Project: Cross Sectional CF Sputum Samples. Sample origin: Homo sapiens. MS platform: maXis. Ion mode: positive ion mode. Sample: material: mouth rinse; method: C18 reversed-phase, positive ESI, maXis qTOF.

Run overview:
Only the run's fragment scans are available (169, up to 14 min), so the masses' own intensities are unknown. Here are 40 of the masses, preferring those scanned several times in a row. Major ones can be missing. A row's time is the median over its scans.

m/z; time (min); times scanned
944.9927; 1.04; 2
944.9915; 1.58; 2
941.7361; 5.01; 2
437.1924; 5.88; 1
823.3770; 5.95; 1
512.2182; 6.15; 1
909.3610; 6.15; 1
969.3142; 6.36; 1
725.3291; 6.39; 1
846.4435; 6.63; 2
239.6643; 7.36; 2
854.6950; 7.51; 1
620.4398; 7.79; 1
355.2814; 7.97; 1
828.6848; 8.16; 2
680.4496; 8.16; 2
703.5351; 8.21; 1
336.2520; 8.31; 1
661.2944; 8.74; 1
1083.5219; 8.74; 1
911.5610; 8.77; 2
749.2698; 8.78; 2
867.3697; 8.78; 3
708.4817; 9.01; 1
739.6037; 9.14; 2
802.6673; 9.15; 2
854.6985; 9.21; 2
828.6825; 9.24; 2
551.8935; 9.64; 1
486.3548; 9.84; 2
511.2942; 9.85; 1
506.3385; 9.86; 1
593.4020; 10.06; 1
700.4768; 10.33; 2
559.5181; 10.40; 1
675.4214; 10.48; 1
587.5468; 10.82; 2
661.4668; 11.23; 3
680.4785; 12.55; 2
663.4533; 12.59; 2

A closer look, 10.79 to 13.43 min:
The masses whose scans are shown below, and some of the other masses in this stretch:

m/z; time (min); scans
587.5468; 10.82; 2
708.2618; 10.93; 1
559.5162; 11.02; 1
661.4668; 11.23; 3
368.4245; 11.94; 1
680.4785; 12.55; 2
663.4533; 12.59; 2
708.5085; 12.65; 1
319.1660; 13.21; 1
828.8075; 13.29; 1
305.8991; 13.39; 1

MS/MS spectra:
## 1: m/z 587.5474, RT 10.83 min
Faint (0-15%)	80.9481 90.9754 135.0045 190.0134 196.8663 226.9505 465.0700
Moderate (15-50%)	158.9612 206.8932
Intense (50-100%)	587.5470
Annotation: Best ion formula, uncertain: C36H72N2NaO2+. This ion alone may not settle the call. Much of the strong signal is not assigned to this ion.

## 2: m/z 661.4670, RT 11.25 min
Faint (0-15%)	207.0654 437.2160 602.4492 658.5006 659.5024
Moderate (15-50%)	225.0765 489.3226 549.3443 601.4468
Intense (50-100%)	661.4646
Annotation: Neutral losses: C2H4O2 to 601.4468. Formula: undetermined. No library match.

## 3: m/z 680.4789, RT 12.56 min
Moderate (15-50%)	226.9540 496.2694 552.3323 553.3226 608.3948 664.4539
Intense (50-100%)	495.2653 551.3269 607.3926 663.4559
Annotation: [M+NH4]+ of C42H63O4P, probably Tris(2,4-di-tert-butylphenyl)phosphate, CC(C)(C)c1ccc(OP(=O)(Oc2ccc(C(C)(C)C)cc2C(C)(C)C)Oc2ccc(C(C)(C)C)cc2C(C)(C)C)c(C(C)(C)C)c1. Likely class: Organic phosphoric acids and derivatives.
Chance of each structure for C42H63O4P [M+NH4]+: Tris(2,4-di-tert-butylphenyl)phosphate, CC(C)(C)c1ccc(OP(=O)(Oc2ccc(C(C)(C)C)cc2C(C)(C)C)Oc2ccc(C(C)(C)C)cc2C(C)(C)C)c(C(C)(C)C)c1 0.79; not listed 0.21
Peak formulas, by exact mass: m/z 663.4559 C42H64O4P+; m/z 607.3926 C38H56O4P+; m/z 551.3269 C34H48O4P+; m/z 495.2653 C30H40O4P+

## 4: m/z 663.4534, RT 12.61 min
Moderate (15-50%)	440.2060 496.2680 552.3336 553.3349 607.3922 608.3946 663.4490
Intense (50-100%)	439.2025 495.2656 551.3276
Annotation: Elutes with scan 3, and the two masses fit one molecule, C42H63O4P, as [M+NH4]+ there and [M+H]+ here. [M+H]+ of C42H63O4P, probably Tris(2,4-di-tert-butylphenyl)phosphate, CC(C)(C)c1ccc(OP(=O)(Oc2ccc(C(C)(C)C)cc2C(C)(C)C)Oc2ccc(C(C)(C)C)cc2C(C)(C)C)c(C(C)(C)C)c1. Likely class: Organic phosphoric acids and derivatives.
Chance of each structure for C42H63O4P [M+H]+: Tris(2,4-di-tert-butylphenyl)phosphate, CC(C)(C)c1ccc(OP(=O)(Oc2ccc(C(C)(C)C)cc2C(C)(C)C)Oc2ccc(C(C)(C)C)cc2C(C)(C)C)c(C(C)(C)C)c1 0.80; not listed 0.20
Peak formulas, by exact mass: m/z 663.4490 precursor; m/z 608.3946 C38H57O4P+•; m/z 607.3922 C38H56O4P+; m/z 551.3276 C34H48O4P+; m/z 495.2656 C30H40O4P+; m/z 439.2025 C26H32O4P+

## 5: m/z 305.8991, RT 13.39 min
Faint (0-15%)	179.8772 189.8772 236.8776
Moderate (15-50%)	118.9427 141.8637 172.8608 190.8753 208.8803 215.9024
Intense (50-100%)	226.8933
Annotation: Formula: undetermined. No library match.

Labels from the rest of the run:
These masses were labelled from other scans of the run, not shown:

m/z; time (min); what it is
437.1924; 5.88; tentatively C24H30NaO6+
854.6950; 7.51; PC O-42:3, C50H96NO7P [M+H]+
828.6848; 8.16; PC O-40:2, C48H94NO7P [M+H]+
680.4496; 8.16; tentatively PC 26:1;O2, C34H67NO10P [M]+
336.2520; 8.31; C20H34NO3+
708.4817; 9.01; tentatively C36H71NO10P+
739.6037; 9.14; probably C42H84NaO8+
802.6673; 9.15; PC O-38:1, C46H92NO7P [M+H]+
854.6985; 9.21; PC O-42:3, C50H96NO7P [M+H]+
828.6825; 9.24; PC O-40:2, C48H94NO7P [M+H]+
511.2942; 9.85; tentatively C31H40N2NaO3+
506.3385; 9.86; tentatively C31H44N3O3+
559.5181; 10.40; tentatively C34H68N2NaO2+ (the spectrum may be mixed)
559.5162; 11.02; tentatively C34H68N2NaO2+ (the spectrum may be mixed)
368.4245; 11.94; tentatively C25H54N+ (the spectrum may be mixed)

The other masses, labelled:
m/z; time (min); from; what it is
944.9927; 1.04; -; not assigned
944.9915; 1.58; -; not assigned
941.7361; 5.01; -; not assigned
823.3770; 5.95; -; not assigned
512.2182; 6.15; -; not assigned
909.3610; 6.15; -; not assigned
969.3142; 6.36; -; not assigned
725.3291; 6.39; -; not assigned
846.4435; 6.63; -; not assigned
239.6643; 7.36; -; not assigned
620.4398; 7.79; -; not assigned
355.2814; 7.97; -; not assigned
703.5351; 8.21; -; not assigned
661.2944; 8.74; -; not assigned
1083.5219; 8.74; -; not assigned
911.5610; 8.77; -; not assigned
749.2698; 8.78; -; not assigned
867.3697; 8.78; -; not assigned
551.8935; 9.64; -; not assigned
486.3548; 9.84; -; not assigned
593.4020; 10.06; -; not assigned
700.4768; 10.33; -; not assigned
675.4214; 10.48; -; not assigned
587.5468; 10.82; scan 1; tentatively C36H72N2NaO2+ (the spectrum may be mixed)
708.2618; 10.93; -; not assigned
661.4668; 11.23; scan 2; not assigned
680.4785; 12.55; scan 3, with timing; probably [M+NH4]+ of the molecule that gives 663.4533 (likely Tris(2,4-di-tert-butylphenyl)phosphate), usually a lab contaminant
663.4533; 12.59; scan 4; likely Tris(2,4-di-tert-butylphenyl)phosphate, C42H63O4P [M+H]+, usually a lab contaminant
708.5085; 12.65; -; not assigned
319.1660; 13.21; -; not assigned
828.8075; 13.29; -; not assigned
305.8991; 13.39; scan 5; not assigned

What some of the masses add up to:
- At 12.59 min, 2 masses probably come from one molecule, likely Tris(2,4-di-tert-butylphenyl)phosphate (C42H63O4P), usually a lab contaminant: 663.4533 [M+H]+ and 680.4785 [M+NH4]+.